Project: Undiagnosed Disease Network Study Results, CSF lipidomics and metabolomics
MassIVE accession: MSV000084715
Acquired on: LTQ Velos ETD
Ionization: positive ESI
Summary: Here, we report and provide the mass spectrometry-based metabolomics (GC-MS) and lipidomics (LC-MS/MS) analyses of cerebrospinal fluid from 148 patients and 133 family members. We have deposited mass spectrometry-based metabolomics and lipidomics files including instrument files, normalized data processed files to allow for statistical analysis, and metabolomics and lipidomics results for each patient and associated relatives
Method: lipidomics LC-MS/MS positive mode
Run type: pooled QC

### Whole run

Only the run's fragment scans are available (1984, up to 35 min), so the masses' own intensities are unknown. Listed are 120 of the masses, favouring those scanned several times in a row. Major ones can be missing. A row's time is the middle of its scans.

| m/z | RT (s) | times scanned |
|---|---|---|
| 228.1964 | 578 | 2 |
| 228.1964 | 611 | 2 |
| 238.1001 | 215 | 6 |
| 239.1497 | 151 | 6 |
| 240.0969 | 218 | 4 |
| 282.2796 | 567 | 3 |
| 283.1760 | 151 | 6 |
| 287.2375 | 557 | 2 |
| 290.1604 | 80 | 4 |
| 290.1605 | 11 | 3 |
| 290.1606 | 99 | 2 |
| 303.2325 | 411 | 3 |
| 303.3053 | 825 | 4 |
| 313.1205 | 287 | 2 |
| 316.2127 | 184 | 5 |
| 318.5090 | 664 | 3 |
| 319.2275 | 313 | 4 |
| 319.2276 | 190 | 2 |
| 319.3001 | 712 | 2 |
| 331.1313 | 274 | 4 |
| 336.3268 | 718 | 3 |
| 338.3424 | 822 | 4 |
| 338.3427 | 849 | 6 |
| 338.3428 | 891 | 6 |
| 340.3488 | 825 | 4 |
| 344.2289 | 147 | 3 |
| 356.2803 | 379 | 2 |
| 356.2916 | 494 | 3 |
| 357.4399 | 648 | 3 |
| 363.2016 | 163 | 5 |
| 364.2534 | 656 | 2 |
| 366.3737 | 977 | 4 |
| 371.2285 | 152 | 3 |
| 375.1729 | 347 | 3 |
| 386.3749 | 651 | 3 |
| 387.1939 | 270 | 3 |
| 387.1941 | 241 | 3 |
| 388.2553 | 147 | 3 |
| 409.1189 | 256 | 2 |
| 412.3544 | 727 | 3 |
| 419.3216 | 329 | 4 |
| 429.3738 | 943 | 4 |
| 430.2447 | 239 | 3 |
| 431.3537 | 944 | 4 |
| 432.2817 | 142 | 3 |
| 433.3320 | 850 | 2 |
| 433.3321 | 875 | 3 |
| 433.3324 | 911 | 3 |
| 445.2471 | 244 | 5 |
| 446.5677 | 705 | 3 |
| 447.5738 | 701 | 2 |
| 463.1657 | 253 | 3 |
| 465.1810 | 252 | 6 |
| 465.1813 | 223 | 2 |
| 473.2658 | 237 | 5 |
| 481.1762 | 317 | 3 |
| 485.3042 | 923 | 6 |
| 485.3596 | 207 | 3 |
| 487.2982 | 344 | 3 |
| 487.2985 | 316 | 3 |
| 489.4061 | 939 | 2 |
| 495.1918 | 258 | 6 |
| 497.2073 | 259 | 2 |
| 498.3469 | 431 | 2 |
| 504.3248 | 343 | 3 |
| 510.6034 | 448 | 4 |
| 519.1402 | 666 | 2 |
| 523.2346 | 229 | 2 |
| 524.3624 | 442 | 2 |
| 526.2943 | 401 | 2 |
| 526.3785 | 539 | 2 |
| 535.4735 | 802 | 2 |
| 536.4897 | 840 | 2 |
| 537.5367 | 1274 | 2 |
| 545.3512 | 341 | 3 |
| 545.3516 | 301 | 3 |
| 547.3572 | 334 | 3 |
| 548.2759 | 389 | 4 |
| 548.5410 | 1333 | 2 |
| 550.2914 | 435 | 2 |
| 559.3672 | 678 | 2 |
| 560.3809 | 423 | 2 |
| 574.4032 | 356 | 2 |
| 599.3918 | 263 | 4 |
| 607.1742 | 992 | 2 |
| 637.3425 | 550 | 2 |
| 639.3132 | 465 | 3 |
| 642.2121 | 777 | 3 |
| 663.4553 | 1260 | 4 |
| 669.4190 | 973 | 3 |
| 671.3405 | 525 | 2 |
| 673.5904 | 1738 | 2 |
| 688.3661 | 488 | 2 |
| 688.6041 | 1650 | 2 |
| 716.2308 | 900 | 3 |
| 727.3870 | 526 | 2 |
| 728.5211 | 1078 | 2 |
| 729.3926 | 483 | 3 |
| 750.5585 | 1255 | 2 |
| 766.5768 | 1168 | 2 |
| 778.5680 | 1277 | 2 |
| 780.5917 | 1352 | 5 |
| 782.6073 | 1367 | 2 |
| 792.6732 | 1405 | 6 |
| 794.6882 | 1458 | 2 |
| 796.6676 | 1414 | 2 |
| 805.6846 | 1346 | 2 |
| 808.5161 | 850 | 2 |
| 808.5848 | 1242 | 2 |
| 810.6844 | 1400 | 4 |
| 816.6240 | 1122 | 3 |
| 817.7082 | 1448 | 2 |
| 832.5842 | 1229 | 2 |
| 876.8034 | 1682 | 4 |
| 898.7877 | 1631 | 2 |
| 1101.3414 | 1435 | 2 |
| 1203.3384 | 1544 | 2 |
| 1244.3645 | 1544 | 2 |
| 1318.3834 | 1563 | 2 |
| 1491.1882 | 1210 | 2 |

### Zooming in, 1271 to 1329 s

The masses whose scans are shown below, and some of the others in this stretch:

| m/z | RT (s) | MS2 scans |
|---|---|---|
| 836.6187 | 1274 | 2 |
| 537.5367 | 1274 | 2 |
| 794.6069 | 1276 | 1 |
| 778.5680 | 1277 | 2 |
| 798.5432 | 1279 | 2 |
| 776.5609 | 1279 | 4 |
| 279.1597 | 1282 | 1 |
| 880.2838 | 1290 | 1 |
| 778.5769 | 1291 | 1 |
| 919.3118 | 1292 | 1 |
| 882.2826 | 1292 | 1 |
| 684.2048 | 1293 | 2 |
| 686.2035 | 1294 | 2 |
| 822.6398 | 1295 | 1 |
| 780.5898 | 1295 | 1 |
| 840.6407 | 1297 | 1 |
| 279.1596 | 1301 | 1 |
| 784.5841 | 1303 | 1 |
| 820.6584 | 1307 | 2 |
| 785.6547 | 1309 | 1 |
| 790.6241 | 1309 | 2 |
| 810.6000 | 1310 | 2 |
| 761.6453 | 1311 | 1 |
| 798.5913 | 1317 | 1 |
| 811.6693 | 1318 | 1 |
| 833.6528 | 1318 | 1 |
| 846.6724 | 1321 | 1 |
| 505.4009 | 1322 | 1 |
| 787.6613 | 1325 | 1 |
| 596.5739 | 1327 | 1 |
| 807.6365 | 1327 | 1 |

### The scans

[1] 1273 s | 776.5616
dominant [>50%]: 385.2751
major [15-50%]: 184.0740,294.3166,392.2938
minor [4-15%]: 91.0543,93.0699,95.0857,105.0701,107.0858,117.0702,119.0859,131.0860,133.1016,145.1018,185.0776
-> Ion formula C45H79NO7P+; adduct and structure open. Confidence 1.00.
Assigned peaks:
- 392.2938 = C20H43NO4P+
- 385.2751 = C25H37O3+
- 294.3166 = C20H40N+
- 184.0740 = C5H15NO4P+
- 145.1018 = C11H13+
- 133.1016 = C10H13+
- 131.0860 = C10H11+
- 119.0859 = C9H11+
- 117.0702 = C9H9+
- 107.0858 = C8H11+
- 105.0701 = C8H9+
- 95.0857 = C7H11+
- 93.0699 = C7H9+
- 91.0543 = C7H7+

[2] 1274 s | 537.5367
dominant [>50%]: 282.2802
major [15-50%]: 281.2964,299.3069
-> Tentatively N-[2-(hexadecanoylamino)ethyl]hexadecanamide, CCCCCCCCCCCCCCCC(=O)NCCNC(=O)CCCCCCCCCCCCCCC or a related isomer (C34H68N2O2, [M+H]+). Confidence 0.57. Class: Fatty Acyls.
Assigned peaks:
- 299.3069 = C18H39N2O+
- 282.2802 = C18H36NO+
- 281.2964 = C18H37N2+

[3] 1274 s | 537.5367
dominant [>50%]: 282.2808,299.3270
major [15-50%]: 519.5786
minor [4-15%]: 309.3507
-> Ion formula probably C34H69N2O2+. Some main peaks are unassigned, so the spectrum may be mixed.

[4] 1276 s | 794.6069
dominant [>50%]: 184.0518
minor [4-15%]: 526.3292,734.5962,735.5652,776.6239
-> Likely formula C46H84NO7P ([M+H]+, ion C46H85NO7P+). Confidence 0.86. Class: Glycerophospholipids.
Assigned peaks:
- 526.3292 = C28H49NO6P+
- 184.0518 = C12H8O2+•

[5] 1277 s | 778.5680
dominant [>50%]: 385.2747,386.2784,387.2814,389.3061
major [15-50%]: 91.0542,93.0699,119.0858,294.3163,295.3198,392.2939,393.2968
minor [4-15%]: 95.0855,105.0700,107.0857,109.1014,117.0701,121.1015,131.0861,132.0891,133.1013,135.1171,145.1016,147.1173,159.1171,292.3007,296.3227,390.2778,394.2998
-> Fragments with one fitting formula: 159.1171 C12H15+, 147.1173 C11H15+, 145.1016 C11H13+, 135.1171 C10H15+, 133.1013 C10H13+, 131.0861 C10H11+, 121.1015 C9H13+, 119.0858 C9H11+, 117.0701 C9H9+, 109.1014 C8H13+, 107.0857 C8H11+, 105.0700 C8H9+, 95.0855 C7H11+, 93.0699 C7H9+, 91.0542 C7H7+. Often a marker: 91.0542 (benzyl or tropylium); isomers are possible.

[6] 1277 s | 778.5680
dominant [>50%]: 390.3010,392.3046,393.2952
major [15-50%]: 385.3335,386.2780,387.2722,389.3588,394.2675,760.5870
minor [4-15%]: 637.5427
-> Ion formula probably C45H79NO7P+. The selected precursor is its M+2 isotope peak.

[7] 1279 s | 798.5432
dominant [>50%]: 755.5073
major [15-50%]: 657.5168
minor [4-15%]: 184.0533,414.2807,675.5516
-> Ion formula probably C45H78NNaO7P+. Another ion of the same compound would help confirm this. Some main peaks are unassigned, so the spectrum may be mixed.

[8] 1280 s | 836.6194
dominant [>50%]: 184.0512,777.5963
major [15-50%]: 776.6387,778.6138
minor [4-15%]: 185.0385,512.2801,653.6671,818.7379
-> Ion formula probably C48H87NO8P+. This scan alone may not settle the call.

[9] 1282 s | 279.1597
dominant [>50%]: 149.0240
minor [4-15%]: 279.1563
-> Tentatively Dibutyl phthalate, CCCCOC(=O)c1ccccc1C(=O)OCCCC or a related isomer (C16H22O4, [M+H]+). Confidence 0.52. Class: Benzene and substituted derivatives.
Assigned peaks:
- 149.0240 = C8H5O3+ loss of C8H18O
Candidates for C16H22O4 [M+H]+, with the chance of each:
- Dibutyl phthalate, CCCCOC(=O)c1ccccc1C(=O)OCCCC (0.36)
- Octyl hydrogen phthalate, CCCCCCCCOC(=O)c1ccccc1C(=O)O (0.08)
- Diisobutyl phthalate, CC(C)COC(=O)c1ccccc1C(=O)OCC(C)C (0.07)
- not listed (0.49)

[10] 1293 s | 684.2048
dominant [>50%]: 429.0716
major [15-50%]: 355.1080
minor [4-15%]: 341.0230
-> Reads as siloxane background ion. This scan alone may not settle the call. Confidence 0.93.

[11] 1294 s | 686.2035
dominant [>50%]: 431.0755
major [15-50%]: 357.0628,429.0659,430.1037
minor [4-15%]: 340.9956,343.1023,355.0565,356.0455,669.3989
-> Reads as siloxane background ion. This scan alone may not settle the call. Confidence 0.93.

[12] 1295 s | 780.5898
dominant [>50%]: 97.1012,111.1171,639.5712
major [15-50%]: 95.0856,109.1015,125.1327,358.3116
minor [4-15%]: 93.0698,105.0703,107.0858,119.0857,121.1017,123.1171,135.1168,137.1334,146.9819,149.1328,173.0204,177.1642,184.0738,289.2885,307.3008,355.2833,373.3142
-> Mass differences fit C2H8NO4P to 639.5712. Fragments with one fitting formula: 149.1328 C11H17+, 135.1168 C10H15+, 125.1327 C9H17+, 123.1171 C9H15+, 121.1017 C9H13+, 119.0857 C9H11+, 111.1171 C8H15+, 109.1015 C8H13+, 107.0858 C8H11+, 105.0703 C8H9+, 97.1012 C7H13+, 95.0856 C7H11+, 93.0698 C7H9+.

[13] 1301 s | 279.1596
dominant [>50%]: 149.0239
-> Tentatively Dibutyl phthalate, CCCCOC(=O)c1ccccc1C(=O)OCCCC or a related isomer (C16H22O4, [M+H]+). Confidence 0.52.
Assigned peaks:
- 149.0239 = C8H5O3+ loss of C8H18O

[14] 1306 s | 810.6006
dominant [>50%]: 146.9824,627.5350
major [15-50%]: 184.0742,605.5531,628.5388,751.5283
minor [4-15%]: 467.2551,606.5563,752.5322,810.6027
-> Ion formula C44H86NNaO8P+; adduct and structure open. This scan alone may not settle the call. Confidence 0.90.
Assigned peaks:
- 810.6027 = C44H86NNaO8P+ precursor
- 751.5283 = C41H77NaO8P+ loss of C3H9N
- 605.5531 = C39H73O4+
- 467.2551 = C23H41NaO6P+
- 146.9824 = C2H5NaO4P+

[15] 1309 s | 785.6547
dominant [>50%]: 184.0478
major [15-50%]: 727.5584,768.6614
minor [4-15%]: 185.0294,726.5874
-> Ion formula probably C45H90N2O6P+.

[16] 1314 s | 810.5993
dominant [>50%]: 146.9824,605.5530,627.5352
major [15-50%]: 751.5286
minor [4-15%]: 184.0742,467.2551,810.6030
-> Ion formula C44H86NNaO8P+; adduct and structure open. This scan alone may not settle the call. Confidence 0.92.
Assigned peaks:
- 810.6030 = C44H86NNaO8P+ precursor
- 751.5286 = C41H77NaO8P+ loss of C3H9N
- 605.5530 = C39H73O4+
- 467.2551 = C23H41NaO6P+
- 146.9824 = C2H5NaO4P+

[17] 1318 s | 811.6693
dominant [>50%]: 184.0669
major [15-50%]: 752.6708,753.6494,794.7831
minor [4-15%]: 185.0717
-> Ion formula probably C47H92N2O6P+. This scan alone may not settle the call. Some main peaks are unassigned, so the spectrum may be mixed.

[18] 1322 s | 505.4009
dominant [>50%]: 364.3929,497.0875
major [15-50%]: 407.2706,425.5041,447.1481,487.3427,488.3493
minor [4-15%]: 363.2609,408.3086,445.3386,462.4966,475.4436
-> Ion formula probably C30H53N2O4+. This scan alone may not settle the call.

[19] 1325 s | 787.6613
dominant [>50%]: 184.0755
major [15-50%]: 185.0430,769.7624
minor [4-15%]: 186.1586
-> A weak lead: SM 40:2;O2, C45H89N2O6P, [M+H]+. The selected precursor is its M+2 isotope peak. Confidence 0.68.

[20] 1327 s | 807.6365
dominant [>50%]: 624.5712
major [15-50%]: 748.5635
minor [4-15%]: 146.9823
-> A weak lead: SM 40:2;O2, C45H89N2O6P, [M+Na]+. Confidence 0.51.
Assigned peaks:
- 748.5635 = C42H80NNaO6P+ loss of C3H9N
- 624.5712 = C40H75NNaO2+ loss of C5H14NO4P
- 146.9823 = C2H5NaO4P+

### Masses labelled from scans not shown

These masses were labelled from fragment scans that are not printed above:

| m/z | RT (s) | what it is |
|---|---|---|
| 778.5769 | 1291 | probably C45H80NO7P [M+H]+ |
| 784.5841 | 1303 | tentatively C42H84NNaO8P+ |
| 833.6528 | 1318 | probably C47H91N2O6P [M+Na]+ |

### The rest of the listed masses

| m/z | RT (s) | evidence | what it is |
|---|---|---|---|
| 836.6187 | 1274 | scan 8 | tentatively C48H87NO8P+ |
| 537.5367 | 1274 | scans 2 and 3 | tentatively N-[2-(hexadecanoylamino)ethyl]hexadecanamide or an isomer, C34H68N2O2 [M+H]+, usually a lab contaminant |
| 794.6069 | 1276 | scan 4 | probably C46H84NO7P [M+H]+ |
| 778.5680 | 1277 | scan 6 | perhaps an isotope peak of C45H79NO7P+ |
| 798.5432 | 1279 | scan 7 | tentatively C45H78NNaO7P+ (the spectrum may be mixed) |
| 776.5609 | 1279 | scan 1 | C45H79NO7P+ |
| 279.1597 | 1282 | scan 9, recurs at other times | tentatively Dibutyl phthalate or an isomer, C16H22O4 [M+H]+, usually a lab contaminant (perhaps background, or a peak's tail) |
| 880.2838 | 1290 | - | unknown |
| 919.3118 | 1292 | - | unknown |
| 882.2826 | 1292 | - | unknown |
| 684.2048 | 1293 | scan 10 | probably a siloxane background ion |
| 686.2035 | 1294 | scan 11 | probably a siloxane background ion |
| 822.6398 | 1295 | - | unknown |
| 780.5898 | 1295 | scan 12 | unknown |
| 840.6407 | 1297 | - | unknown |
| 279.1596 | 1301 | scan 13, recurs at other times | tentatively Dibutyl phthalate or an isomer, C16H22O4 [M+H]+, usually a lab contaminant (perhaps background, or a peak's tail) |
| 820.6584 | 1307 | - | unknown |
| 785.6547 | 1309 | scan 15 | tentatively C45H90N2O6P+ |
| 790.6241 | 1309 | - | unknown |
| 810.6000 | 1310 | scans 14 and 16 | probably C44H86NNaO8P+ |
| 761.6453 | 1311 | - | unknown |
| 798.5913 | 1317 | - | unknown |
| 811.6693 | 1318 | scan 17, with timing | probably [M+H]+ of the molecule that gives 833.6528 (C47H91N2O6P) |
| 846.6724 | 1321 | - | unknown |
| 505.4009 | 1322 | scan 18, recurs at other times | tentatively C30H53N2O4+ (perhaps background, or a peak's tail) |
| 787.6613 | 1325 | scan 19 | perhaps an isotope peak of C45H90N2O6P+ |
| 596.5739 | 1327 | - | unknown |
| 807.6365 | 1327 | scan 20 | tentatively SM 40:2;O2, C45H89N2O6P [M+Na]+ |

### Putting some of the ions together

- At 1318 s, 2 masses probably come from one molecule, C47H91N2O6P: 833.6528 [M+Na]+ and 811.6693 [M+H]+.